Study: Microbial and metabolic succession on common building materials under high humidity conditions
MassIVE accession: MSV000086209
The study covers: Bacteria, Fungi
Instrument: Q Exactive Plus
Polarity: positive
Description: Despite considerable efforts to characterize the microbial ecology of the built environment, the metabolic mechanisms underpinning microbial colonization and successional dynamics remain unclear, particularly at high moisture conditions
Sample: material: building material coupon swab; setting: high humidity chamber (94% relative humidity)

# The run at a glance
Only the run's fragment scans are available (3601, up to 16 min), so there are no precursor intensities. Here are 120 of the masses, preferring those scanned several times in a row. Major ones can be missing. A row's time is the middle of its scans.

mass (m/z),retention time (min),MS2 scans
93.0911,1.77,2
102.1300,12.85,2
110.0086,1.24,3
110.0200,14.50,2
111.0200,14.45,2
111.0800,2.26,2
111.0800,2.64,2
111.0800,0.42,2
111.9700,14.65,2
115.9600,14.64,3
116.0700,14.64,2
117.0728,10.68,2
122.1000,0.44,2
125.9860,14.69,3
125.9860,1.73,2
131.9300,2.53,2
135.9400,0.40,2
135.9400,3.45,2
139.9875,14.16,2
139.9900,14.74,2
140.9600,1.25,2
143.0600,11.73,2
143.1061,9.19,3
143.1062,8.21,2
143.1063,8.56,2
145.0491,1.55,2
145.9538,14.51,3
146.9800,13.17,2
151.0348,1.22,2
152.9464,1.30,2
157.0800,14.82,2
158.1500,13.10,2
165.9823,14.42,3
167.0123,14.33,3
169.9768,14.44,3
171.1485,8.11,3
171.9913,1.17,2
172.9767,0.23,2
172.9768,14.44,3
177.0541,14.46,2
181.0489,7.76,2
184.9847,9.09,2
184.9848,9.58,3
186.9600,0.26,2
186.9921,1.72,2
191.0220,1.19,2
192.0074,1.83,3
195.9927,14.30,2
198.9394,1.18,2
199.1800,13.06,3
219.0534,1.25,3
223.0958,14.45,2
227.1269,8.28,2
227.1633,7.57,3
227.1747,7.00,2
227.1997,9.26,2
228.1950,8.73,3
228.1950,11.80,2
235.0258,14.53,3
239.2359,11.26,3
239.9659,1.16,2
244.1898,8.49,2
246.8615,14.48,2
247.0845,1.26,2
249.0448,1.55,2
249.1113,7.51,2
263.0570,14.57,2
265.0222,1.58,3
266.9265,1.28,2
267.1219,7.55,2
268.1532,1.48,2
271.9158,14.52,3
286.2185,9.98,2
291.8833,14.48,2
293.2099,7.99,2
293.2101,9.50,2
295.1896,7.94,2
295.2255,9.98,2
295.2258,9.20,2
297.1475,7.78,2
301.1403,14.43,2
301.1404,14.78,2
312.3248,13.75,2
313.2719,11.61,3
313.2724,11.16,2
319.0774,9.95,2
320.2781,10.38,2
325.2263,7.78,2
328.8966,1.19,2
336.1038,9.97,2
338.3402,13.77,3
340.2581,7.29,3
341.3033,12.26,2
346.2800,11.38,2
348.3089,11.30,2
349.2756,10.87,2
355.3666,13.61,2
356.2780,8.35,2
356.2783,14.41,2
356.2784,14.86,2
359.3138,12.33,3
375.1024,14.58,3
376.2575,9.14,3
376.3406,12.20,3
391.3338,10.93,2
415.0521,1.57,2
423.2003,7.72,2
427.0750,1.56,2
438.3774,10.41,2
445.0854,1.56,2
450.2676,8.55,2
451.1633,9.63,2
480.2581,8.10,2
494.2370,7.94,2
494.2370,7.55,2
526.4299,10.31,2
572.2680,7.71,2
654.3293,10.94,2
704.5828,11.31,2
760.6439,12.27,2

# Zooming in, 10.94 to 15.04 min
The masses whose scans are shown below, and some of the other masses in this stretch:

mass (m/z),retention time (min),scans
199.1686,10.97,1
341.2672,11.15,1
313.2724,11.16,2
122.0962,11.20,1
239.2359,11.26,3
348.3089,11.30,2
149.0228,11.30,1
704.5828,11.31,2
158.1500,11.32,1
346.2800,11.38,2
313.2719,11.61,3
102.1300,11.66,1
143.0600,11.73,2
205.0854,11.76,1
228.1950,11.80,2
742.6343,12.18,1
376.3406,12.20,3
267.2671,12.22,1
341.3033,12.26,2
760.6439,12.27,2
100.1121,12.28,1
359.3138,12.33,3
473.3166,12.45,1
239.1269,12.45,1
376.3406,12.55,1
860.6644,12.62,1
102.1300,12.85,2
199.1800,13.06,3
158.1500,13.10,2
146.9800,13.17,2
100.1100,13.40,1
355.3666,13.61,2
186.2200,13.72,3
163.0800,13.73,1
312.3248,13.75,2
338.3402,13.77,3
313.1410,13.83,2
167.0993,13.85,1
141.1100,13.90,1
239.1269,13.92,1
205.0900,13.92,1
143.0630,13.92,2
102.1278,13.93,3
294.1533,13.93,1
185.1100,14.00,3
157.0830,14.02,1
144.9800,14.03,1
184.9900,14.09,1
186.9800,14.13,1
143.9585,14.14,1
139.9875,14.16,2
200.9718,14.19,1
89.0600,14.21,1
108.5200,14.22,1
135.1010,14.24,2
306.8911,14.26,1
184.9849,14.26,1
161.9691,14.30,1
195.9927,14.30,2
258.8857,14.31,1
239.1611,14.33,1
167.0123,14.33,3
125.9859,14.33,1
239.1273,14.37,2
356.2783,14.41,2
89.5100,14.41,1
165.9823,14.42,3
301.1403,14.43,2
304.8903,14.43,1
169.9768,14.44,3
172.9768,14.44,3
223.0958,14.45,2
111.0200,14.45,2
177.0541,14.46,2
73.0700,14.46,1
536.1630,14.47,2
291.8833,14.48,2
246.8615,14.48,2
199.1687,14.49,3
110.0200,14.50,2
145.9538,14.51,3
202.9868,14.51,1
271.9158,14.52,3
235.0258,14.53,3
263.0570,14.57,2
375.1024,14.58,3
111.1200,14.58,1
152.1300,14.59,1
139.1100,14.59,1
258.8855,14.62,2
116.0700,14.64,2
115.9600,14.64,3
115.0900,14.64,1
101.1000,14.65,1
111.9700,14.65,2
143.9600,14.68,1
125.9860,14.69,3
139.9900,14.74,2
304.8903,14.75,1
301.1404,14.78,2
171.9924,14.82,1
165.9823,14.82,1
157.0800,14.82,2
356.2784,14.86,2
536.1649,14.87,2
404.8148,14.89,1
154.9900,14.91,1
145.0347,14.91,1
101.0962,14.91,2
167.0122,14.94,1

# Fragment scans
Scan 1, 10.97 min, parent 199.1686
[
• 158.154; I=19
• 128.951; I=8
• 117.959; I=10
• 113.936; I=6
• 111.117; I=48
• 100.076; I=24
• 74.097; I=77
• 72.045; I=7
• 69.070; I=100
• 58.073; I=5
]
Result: C12H23O2+; most likely C12H22O2 as [M+H]+. No structure assigned. (p = 0.95).
Peaks:
- 69.070 = C5H9+
- 111.117 = C8H15+ (loss of C4H8O2)

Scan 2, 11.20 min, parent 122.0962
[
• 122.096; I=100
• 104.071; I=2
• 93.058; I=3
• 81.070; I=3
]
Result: Ion formula C8H12N+; adduct and structure open. (p = 1.00).
Peaks:
- 81.070 = C6H9+ (loss of C2H3N)
- 93.058 = C6H7N+•
- 122.096 = C8H12N+ precursor

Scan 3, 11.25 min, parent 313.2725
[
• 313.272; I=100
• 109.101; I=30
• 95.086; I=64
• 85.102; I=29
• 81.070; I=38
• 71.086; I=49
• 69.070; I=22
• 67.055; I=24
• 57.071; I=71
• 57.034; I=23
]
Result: Ion formula C19H37O3+; adduct and structure open. (p = 1.00). Likely class: Glycerolipids.
Peaks:
- 57.034 = C3H5O+
- 57.071 = C4H9+
- 67.055 = C5H7+
- 69.070 = C5H9+
- 71.086 = C5H11+
- 81.070 = C6H9+
- 85.102 = C6H13+
- 95.086 = C7H11+
- 109.101 = C8H13+
- 313.272 = C19H37O3+ precursor

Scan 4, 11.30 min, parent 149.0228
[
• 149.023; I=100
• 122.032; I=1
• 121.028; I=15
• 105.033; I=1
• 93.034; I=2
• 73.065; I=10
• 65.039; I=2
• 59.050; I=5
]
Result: Ion formula C8H5O3+; adduct and structure open. (p = 1.00).
Peaks:
- 65.039 = C5H5+ (loss of C3O3)
- 93.034 = C6H5O+ (loss of C2O2)
- 105.033 = C7H5O+ (loss of CO2)
- 121.028 = C7H5O2+ (loss of CO)
- 149.023 = C8H5O3+ precursor

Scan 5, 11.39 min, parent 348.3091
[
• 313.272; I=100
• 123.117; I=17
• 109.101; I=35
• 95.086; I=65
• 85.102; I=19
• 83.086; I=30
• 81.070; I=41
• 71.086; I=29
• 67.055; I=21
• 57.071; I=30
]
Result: C19H38O4, [M+NH4]+: MG 16:0 or an isomer (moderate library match). Class: monoacylglycerol.
Peaks:
- 71.086 = C5H11+
- 81.070 = C6H9+
- 83.086 = C6H11+
- 85.102 = C6H13+
- 95.086 = C7H11+
- 109.101 = C8H13+
- 123.117 = C9H15+
- 313.272 = C19H37O3+ (loss of H2O + NH3)

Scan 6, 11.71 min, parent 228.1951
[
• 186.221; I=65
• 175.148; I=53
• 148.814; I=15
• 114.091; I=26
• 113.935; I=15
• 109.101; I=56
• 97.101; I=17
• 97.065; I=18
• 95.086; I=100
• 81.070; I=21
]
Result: Ion formula C13H26NO2+; adduct and structure open. (p = 0.98).
Peaks:
- 81.070 = C6H9+
- 95.086 = C7H11+
- 97.065 = C6H9O+
- 97.101 = C7H13+
- 109.101 = C8H13+
- 175.148 = C13H19+ (loss of 2 H2O + NH3)

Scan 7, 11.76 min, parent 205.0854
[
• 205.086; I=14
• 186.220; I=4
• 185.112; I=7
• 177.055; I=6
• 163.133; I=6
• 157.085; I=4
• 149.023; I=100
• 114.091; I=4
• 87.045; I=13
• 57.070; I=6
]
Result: Ion formula C12H13O3+; adduct and structure open. (p = 1.00).
Peaks:
- 57.070 = C4H9+
- 87.045 = C4H7O2+
- 149.023 = C8H5O3+ (loss of C4H8)
- 177.055 = C10H9O3+ (loss of C2H4)
- 205.086 = C12H13O3+ precursor

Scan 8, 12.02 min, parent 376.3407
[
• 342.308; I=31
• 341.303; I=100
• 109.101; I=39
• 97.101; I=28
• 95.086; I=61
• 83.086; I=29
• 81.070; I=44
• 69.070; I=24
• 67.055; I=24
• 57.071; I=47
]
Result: Tentative: MG 18:0 (C21H42O4, [M+NH4]+). (monoacylglycerol).
Peaks:
- 81.070 = C6H9+
- 83.086 = C6H11+
- 95.086 = C7H11+
- 97.101 = C7H13+
- 109.101 = C8H13+
- 341.303 = C21H41O3+ (loss of H2O + NH3)

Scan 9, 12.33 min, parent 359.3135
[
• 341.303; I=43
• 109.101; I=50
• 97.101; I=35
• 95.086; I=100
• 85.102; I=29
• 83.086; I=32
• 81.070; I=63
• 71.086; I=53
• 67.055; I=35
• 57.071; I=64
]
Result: MG 18:0, C21H42O4, [M+H]+ (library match). Class: monoacylglycerol.
Peaks:
- 57.071 = C4H9+
- 67.055 = C5H7+
- 71.086 = C5H11+
- 81.070 = C6H9+
- 83.086 = C6H11+
- 85.102 = C6H13+
- 95.086 = C7H11+
- 97.101 = C7H13+
- 109.101 = C8H13+
- 341.303 = C21H41O3+ (loss of H2O)

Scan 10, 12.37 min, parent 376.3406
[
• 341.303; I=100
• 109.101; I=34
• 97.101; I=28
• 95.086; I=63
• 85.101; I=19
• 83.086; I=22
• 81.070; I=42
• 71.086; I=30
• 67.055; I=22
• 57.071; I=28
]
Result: [M+NH4]+ of C21H42O4. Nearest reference: MG 18:0; the fit is partial. Class: monoacylglycerol.
Peaks:
- 71.086 = C5H11+
- 81.070 = C6H9+
- 83.086 = C6H11+
- 85.101 = C6H13+
- 95.086 = C7H11+
- 97.101 = C7H13+
- 109.101 = C8H13+
- 341.303 = C21H41O3+ (loss of H2O + NH3)

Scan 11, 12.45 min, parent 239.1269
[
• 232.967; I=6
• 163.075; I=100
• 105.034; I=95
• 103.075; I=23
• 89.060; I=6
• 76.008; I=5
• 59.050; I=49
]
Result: C13H19O4+; most likely C13H18O4 as [M+H]+. No structure assigned. (p = 0.99).
Candidates for C13H18O4 [M+H]+, with the chance of each:
- 2-[2-(2-methoxyethoxy)ethoxy]-1-phenylethanone, COCCOCCOCC(=O)c1ccccc1 (14%)
- 1-(2-hydroxypropoxy)propan-2-yl benzoate, CC(O)COCC(C)OC(=O)c1ccccc1 (9%)
- something else (77%)
Peaks:
- 59.050 = C3H7O+
- 89.060 = C4H9O2+
- 103.075 = C5H11O2+
- 105.034 = C7H5O+
- 163.075 = C10H11O2+ (loss of C3H8O2)

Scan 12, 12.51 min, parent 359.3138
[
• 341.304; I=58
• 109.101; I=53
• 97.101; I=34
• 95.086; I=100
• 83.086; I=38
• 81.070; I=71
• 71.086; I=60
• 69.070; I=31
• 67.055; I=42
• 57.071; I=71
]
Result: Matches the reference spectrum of MG 18:0: C21H42O4, ion [M+H]+. Belongs to monoacylglycerol.
Peaks:
- 57.071 = C4H9+
- 67.055 = C5H7+
- 69.070 = C5H9+
- 71.086 = C5H11+
- 81.070 = C6H9+
- 83.086 = C6H11+
- 95.086 = C7H11+
- 97.101 = C7H13+
- 109.101 = C8H13+
- 341.304 = C21H41O3+ (loss of H2O)

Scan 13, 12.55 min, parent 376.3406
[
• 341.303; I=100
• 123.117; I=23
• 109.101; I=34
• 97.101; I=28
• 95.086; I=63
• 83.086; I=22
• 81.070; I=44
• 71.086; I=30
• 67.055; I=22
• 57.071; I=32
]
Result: C21H42O4, [M+NH4]+: MG 18:0 or an isomer (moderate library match). (monoacylglycerol).
Peaks:
- 71.086 = C5H11+
- 81.070 = C6H9+
- 83.086 = C6H11+
- 95.086 = C7H11+
- 97.101 = C7H13+
- 109.101 = C8H13+
- 123.117 = C9H15+
- 341.303 = C21H41O3+ (loss of H2O + NH3)

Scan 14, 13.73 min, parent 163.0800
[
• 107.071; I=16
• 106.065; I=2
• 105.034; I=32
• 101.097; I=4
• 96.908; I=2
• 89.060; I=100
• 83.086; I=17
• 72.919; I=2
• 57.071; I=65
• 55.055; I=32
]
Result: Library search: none. No confident formula. Low-mass fragments fit 89.060 C4H9O2+, 83.086 C6H11+, 57.071 C4H9+, 55.055 C4H7+. Commonly read as 89.060 (polyethylene glycol unit), though other structures fit.

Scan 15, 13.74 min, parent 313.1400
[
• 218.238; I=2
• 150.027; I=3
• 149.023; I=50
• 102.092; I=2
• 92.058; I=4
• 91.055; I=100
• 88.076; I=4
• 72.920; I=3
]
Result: Benzyl butyl phthalate, CCCCOC(=O)c1ccccc1C(=O)OCc1ccccc1 or a close isomer (C19H20O4, [M+H]+). (p = 0.96). Likely class: Benzene and substituted derivatives.
Candidates for C19H20O4 [M+H]+, with the chance of each:
- Benzyl butyl phthalate, CCCCOC(=O)c1ccccc1C(=O)OCc1ccccc1 (47%)
- something else (53%)
Peaks:
- 91.055 = C7H7+
- 149.023 = C8H5O3+

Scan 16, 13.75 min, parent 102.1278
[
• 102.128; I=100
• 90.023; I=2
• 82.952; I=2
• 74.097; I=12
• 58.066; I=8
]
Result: C6H16N+; most likely C6H15N as [M+H]+. No structure assigned. (p = 0.98). Likely class: Organonitrogen compounds.
Candidates for C6H15N [M+H]+, with the chance of each:
- Triethylamine, CCN(CC)CC (41%)
- hexylamine, CCCCCCN (26%)
- something else (33%)
Peaks:
- 58.066 = C3H8N+ (loss of C3H8)
- 74.097 = C4H12N+ (loss of C2H4)
- 102.128 = C6H16N+ precursor

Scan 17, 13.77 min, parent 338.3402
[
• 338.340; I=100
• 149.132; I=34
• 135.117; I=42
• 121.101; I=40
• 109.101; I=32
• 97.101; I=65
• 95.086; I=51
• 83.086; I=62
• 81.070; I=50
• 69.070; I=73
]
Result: Ion formula C22H44NO+; adduct and structure open. (p = 1.00). Likely class: Fatty Acyls.
Peaks:
- 69.070 = C5H9+
- 81.070 = C6H9+
- 83.086 = C6H11+
- 95.086 = C7H11+
- 97.101 = C7H13+
- 109.101 = C8H13+
- 121.101 = C9H13+
- 135.117 = C10H15+
- 149.132 = C11H17+
- 338.340 = C22H44NO+ precursor

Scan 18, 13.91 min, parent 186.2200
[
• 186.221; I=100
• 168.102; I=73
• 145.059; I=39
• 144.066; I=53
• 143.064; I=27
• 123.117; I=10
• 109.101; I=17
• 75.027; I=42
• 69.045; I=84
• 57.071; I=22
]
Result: Ion formula probably C12H28N+. This scan alone may not settle the call. Much of the strong signal is not assigned to this ion.

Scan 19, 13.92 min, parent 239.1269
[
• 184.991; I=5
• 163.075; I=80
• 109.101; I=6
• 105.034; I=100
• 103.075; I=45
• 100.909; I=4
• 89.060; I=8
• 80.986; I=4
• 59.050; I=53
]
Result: C13H19O4+; most likely C13H18O4 as [M+H]+. No structure assigned. (p = 0.98).
Candidates for C13H18O4 [M+H]+, with the chance of each:
- 2-[2-(2-methoxyethoxy)ethoxy]-1-phenylethanone, COCCOCCOCC(=O)c1ccccc1 (14%)
- 1-(2-hydroxypropoxy)propan-2-yl benzoate, CC(O)COCC(C)OC(=O)c1ccccc1 (9%)
- something else (77%)
Peaks:
- 59.050 = C3H7O+
- 89.060 = C4H9O2+
- 103.075 = C5H11O2+
- 105.034 = C7H5O+
- 109.101 = C8H13+
- 163.075 = C10H11O2+ (loss of C3H8O2)

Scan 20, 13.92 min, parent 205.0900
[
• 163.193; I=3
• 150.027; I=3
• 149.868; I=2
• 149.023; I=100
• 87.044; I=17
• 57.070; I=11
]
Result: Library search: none. No confident formula. Low-mass fragments fit 87.044 C4H7O2+, 57.070 C4H9+.

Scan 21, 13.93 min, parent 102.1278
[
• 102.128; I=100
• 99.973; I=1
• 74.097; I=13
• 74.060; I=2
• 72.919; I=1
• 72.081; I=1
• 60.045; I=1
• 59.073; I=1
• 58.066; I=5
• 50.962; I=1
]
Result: C6H16N+; most likely C6H15N as [M+H]+. No structure assigned. (p = 0.89). Likely class: Organonitrogen compounds.
Candidates for C6H15N [M+H]+, with the chance of each:
- Triethylamine, CCN(CC)CC (44%)
- something else (56%)
Peaks:
- 58.066 = C3H8N+ (loss of C3H8)
- 72.081 = C4H10N+ (loss of C2H6)
- 74.097 = C4H12N+ (loss of C2H4)
- 102.128 = C6H16N+ precursor

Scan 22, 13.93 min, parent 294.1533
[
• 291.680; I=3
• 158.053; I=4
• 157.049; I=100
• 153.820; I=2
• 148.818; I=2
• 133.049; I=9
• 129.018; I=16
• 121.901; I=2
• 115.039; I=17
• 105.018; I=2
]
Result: Likely Triethyl citrate, CCOC(=O)CC(O)(CC(=O)OCC)C(=O)OCC (C12H20O7, [M+NH4]+). (p = 0.87). Likely class: Carboxylic acids and derivatives.
Candidates for C12H20O7 [M+NH4]+, with the chance of each:
- Triethyl citrate, CCOC(=O)CC(O)(CC(=O)OCC)C(=O)OCC (87%)
- something else (13%)
Peaks:
- 115.039 = C5H7O3+
- 129.018 = C5H5O4+
- 133.049 = C5H9O4+
- 157.049 = C7H9O4+

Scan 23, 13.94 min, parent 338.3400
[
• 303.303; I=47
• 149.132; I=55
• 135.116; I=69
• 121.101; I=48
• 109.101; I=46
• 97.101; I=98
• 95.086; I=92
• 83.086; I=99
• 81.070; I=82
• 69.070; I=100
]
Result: C22H44NO+; most likely C22H43NO as [M+H]+. No structure assigned. (p = 0.95). Likely class: Fatty Acyls.
Peaks:
- 69.070 = C5H9+
- 81.070 = C6H9+
- 83.086 = C6H11+
- 95.086 = C7H11+
- 97.101 = C7H13+
- 109.101 = C8H13+
- 121.101 = C9H13+
- 135.116 = C10H15+
- 149.132 = C11H17+
- 303.303 = C22H39+ (loss of H2O + NH3)

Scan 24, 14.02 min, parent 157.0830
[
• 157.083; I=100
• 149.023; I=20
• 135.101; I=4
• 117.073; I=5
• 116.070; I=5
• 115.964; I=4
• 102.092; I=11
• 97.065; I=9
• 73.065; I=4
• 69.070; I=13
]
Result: Ion formula C6H14NaO3+; adduct and structure open. Another ion of the same compound would help confirm this.

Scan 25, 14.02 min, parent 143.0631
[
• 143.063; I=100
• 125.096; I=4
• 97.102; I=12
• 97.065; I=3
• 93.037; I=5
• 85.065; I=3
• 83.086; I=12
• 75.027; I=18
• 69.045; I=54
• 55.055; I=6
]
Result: C6H11N2S+; most likely C6H10N2S as [M+H]+. No structure assigned. This scan alone may not settle the call. (p = 0.78).
Candidates for C6H10N2S [M+H]+, with the chance of each:
- 3-imidazol-1-ylpropane-1-thiol, SCCCn1ccnc1 (39%)
- something else (61%)
Peaks:
- 55.055 = C4H7+ (loss of C2H4N2S)
- 69.045 = C3H5N2+ (loss of C3H6S)
- 75.027 = C3H7S+ (loss of C3H4N2)
- 83.086 = C6H11+ (loss of N2S)
- 143.063 = C6H11N2S+ precursor

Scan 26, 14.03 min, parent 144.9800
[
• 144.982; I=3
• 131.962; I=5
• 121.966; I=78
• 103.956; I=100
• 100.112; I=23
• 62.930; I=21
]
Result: Reads as inorganic or metal-containing ion. This scan alone may not settle the call. (p = 0.67)

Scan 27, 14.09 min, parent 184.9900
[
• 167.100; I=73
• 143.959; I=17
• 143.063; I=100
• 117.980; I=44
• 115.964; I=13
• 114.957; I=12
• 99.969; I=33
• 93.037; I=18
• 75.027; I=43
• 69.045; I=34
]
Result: Reads as inorganic or metal-containing ion. This scan alone may not settle the call. (p = 0.77)

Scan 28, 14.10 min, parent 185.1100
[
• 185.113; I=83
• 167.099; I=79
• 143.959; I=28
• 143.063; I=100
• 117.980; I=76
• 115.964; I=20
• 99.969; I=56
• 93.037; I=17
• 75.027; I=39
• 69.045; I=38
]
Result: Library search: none. No confident formula. Mass differences fit H2O to 167.099, C3H6 to 143.063. Low-mass fragments fit 69.045 C3H5N2+.

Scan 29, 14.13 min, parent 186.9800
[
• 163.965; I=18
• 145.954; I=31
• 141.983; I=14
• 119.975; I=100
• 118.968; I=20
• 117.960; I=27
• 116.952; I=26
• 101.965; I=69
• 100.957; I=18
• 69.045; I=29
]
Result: Reads as inorganic or metal-containing ion. This scan alone may not settle the call. (p = 0.77)

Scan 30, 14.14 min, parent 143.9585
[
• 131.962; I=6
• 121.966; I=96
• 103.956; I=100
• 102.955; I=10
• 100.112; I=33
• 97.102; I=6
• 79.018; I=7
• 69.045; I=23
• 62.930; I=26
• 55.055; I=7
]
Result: Reads as inorganic or metal-containing ion. This scan alone may not settle the call. (p = 0.78)

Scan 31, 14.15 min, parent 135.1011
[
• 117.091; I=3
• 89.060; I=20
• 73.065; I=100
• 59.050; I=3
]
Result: Likely 2-(2-Ethoxyethoxy)ethanol, CCOCCOCCO (C6H14O3, [M+H]+). (p = 0.80). Likely class: Organooxygen compounds.
Candidates for C6H14O3 [M+H]+, with the chance of each:
- 2-(2-Ethoxyethoxy)ethanol, CCOCCOCCO (80%)
- something else (20%)
Peaks:
- 73.065 = C4H9O+ (loss of C2H6O2)
- 89.060 = C4H9O2+ (loss of C2H6O)

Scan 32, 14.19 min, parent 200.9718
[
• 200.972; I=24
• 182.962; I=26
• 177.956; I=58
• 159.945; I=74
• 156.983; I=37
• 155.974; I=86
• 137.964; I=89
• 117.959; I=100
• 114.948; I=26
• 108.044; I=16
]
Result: Reads as inorganic or metal-containing ion. (p = 0.80)

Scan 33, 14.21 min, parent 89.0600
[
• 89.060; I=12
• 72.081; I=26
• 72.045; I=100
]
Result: Ion formula probably C4H9O2+. This scan alone may not settle the call. Much of the strong signal is not assigned to this ion.

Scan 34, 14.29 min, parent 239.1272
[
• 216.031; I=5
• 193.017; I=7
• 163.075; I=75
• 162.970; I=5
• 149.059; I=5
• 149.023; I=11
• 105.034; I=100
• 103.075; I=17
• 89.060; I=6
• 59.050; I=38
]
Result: C13H19O4+; most likely C13H18O4 as [M+H]+. No structure assigned. (p = 0.97).
Candidates for C13H18O4 [M+H]+, with the chance of each:
- 2-[2-(2-methoxyethoxy)ethoxy]-1-phenylethanone, COCCOCCOCC(=O)c1ccccc1 (14%)
- 1-(2-hydroxypropoxy)propan-2-yl benzoate, CC(O)COCC(C)OC(=O)c1ccccc1 (9%)
- something else (77%)
Peaks:
- 59.050 = C3H7O+
- 89.060 = C4H9O2+
- 103.075 = C5H11O2+
- 105.034 = C7H5O+
- 149.059 = C9H9O2+ (loss of C4H10O2)
- 163.075 = C10H11O2+ (loss of C3H8O2)

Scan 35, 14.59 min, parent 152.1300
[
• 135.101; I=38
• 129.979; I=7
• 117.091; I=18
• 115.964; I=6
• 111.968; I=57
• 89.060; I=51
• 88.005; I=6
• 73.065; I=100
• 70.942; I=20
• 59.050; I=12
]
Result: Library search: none. No confident formula.

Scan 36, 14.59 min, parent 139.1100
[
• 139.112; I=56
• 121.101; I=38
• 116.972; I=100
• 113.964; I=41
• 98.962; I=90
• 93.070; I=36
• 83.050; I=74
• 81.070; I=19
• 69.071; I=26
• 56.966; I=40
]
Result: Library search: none. No confident formula. Low-mass fragments fit 121.101 C9H13+, 93.070 C7H9+, 81.070 C6H9+, 69.071 C5H9+.

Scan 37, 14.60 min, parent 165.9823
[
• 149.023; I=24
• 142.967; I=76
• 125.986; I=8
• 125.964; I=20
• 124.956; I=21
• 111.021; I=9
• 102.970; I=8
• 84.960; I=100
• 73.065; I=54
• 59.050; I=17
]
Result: Reads as inorganic or metal-containing ion. (p = 0.80)

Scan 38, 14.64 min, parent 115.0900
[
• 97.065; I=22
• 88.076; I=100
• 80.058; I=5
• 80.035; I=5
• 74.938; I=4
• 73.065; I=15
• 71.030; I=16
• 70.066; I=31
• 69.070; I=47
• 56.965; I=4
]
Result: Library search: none. No confident formula.

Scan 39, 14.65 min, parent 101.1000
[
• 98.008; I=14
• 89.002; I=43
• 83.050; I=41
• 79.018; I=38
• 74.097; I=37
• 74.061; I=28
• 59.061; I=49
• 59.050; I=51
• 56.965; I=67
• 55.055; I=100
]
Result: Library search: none. No confident formula.

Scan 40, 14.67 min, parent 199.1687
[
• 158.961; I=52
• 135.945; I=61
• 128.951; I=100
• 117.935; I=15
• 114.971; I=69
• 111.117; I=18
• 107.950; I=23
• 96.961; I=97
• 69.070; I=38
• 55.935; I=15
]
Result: Ion formula probably C12H23O2+. Much of the strong signal is not assigned to this ion.

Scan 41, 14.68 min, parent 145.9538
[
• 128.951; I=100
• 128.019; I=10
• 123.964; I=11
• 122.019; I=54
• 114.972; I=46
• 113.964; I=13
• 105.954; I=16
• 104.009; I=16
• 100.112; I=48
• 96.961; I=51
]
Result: Probably not a sample metabolite as such: chromium adduct ion, CrCH4NO4+. (p = 0.53)

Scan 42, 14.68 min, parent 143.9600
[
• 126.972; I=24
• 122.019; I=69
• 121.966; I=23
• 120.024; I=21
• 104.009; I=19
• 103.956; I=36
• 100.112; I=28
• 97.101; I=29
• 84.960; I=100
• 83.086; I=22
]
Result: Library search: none. No confident formula.

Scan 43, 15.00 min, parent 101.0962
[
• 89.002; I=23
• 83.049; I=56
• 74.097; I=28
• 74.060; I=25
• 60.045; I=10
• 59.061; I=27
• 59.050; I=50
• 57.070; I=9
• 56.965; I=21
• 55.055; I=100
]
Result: C6H13O+; most likely C6H12O as [M+H]+. No structure assigned.

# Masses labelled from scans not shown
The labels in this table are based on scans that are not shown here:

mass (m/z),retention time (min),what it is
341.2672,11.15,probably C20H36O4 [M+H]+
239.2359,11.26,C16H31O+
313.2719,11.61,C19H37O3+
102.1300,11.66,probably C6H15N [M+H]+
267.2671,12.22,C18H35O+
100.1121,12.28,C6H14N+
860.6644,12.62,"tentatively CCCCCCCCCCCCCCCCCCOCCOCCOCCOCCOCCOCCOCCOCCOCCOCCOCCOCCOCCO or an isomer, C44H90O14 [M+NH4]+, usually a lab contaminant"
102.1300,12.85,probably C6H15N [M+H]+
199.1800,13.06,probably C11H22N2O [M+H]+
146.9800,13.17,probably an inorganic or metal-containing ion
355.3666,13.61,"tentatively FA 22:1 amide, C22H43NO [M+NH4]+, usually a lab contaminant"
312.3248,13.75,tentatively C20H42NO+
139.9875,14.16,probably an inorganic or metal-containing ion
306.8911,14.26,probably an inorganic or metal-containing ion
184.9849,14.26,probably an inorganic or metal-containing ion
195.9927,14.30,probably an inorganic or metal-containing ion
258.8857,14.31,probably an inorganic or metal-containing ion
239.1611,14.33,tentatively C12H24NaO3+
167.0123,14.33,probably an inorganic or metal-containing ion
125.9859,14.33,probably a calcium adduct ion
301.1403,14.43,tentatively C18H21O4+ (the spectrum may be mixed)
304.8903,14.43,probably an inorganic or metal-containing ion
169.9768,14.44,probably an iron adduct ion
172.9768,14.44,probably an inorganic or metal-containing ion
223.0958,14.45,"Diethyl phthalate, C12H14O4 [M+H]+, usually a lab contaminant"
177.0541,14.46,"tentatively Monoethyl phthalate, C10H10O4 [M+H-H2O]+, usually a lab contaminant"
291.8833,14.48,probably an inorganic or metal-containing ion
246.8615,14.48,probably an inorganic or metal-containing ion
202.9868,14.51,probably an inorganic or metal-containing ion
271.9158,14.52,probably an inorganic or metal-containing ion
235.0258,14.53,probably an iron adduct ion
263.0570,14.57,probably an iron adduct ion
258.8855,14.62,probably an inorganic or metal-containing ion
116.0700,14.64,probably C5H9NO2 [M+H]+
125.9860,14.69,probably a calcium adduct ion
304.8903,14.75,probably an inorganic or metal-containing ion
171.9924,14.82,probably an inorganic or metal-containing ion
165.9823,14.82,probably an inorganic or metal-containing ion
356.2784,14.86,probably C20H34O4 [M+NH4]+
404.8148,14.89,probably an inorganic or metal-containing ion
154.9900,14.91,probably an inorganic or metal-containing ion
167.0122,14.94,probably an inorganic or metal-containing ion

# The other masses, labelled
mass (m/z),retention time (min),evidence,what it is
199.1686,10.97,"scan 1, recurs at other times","probably C12H22O2 [M+H]+ (perhaps background, or a peak's tail)"
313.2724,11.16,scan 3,C19H37O3+
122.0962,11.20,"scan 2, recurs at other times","C8H12N+ (perhaps background, or a peak's tail)"
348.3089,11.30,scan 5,"tentatively MG 16:0 or an isomer, C19H38O4 [M+NH4]+"
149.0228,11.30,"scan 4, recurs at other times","C8H5O3+ (perhaps background, or a peak's tail)"
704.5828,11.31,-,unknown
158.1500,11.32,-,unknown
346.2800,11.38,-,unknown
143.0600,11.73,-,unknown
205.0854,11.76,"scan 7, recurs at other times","C12H13O3+ (perhaps background, or a peak's tail)"
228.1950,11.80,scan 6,C13H26NO2+
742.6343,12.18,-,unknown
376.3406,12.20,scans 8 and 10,"tentatively MG 18:0 or an isomer, C21H42O4 [M+NH4]+"
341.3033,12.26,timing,probably [M+H-H2O]+ of the molecule that gives 359.3138 (putatively MG 18:0)
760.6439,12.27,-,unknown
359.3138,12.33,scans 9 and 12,"putatively MG 18:0, C21H42O4 [M+H]+"
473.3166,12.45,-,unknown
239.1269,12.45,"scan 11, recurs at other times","probably C13H18O4 [M+H]+ (perhaps background, or a peak's tail)"
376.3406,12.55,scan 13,"tentatively MG 18:0 or an isomer, C21H42O4 [M+NH4]+"
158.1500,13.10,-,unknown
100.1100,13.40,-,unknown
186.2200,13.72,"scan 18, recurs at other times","tentatively C12H28N+ (the spectrum may be mixed) (perhaps background, or a peak's tail)"
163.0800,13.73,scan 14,unknown
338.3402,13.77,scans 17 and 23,probably C22H43NO [M+H]+
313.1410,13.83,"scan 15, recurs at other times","Benzyl butyl phthalate or an isomer, C19H20O4 [M+H]+, usually a lab contaminant (perhaps background, or a peak's tail)"
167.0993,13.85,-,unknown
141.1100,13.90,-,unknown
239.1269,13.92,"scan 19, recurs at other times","probably C13H18O4 [M+H]+ (perhaps background, or a peak's tail)"
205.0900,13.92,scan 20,unknown
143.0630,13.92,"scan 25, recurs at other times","probably C6H10N2S [M+H]+ (perhaps background, or a peak's tail)"
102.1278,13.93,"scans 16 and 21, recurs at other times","probably C6H15N [M+H]+ (perhaps background, or a peak's tail)"
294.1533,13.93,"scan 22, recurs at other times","likely Triethyl citrate, C12H20O7 [M+NH4]+, usually a lab contaminant (perhaps background, or a peak's tail)"
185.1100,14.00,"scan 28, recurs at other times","unknown (perhaps background, or a peak's tail)"
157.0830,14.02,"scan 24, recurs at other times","probably C6H14NaO3+ (perhaps background, or a peak's tail)"
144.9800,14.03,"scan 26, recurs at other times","probably an inorganic or metal-containing ion (perhaps background, or a peak's tail)"
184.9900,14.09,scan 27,probably an inorganic or metal-containing ion
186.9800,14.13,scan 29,probably an inorganic or metal-containing ion
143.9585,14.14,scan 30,probably an inorganic or metal-containing ion
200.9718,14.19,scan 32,probably an inorganic or metal-containing ion
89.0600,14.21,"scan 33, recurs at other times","tentatively C4H9O2+ (the spectrum may be mixed) (perhaps background, or a peak's tail)"
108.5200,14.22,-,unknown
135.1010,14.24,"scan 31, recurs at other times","likely 2-(2-Ethoxyethoxy)ethanol, C6H14O3 [M+H]+, usually a lab contaminant (perhaps background, or a peak's tail)"
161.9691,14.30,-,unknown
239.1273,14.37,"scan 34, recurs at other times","probably C13H18O4 [M+H]+ (perhaps background, or a peak's tail)"
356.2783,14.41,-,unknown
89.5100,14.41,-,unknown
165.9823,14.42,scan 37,probably an inorganic or metal-containing ion
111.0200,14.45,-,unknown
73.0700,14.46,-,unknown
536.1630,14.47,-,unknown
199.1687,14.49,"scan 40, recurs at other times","tentatively C12H23O2+ (the spectrum may be mixed) (perhaps background, or a peak's tail)"
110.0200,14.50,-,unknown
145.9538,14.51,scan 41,probably a chromium adduct ion
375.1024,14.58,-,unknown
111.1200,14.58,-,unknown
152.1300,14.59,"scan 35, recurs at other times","unknown (perhaps background, or a peak's tail)"
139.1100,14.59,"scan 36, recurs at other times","unknown (perhaps background, or a peak's tail)"
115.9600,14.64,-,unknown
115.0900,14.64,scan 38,unknown
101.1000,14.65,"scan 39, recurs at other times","unknown (perhaps background, or a peak's tail)"
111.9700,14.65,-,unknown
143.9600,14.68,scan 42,unknown
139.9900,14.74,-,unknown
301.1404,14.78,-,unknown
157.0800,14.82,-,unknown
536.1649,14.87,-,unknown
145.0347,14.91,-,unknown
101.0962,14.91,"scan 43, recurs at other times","probably C6H12O [M+H]+ (perhaps background, or a peak's tail)"

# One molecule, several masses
- At 12.33 min, 2 masses probably come from one molecule, putatively MG 18:0 (C21H42O4): 359.3138 [M+H]+ and 341.3033 [M+H-H2O]+.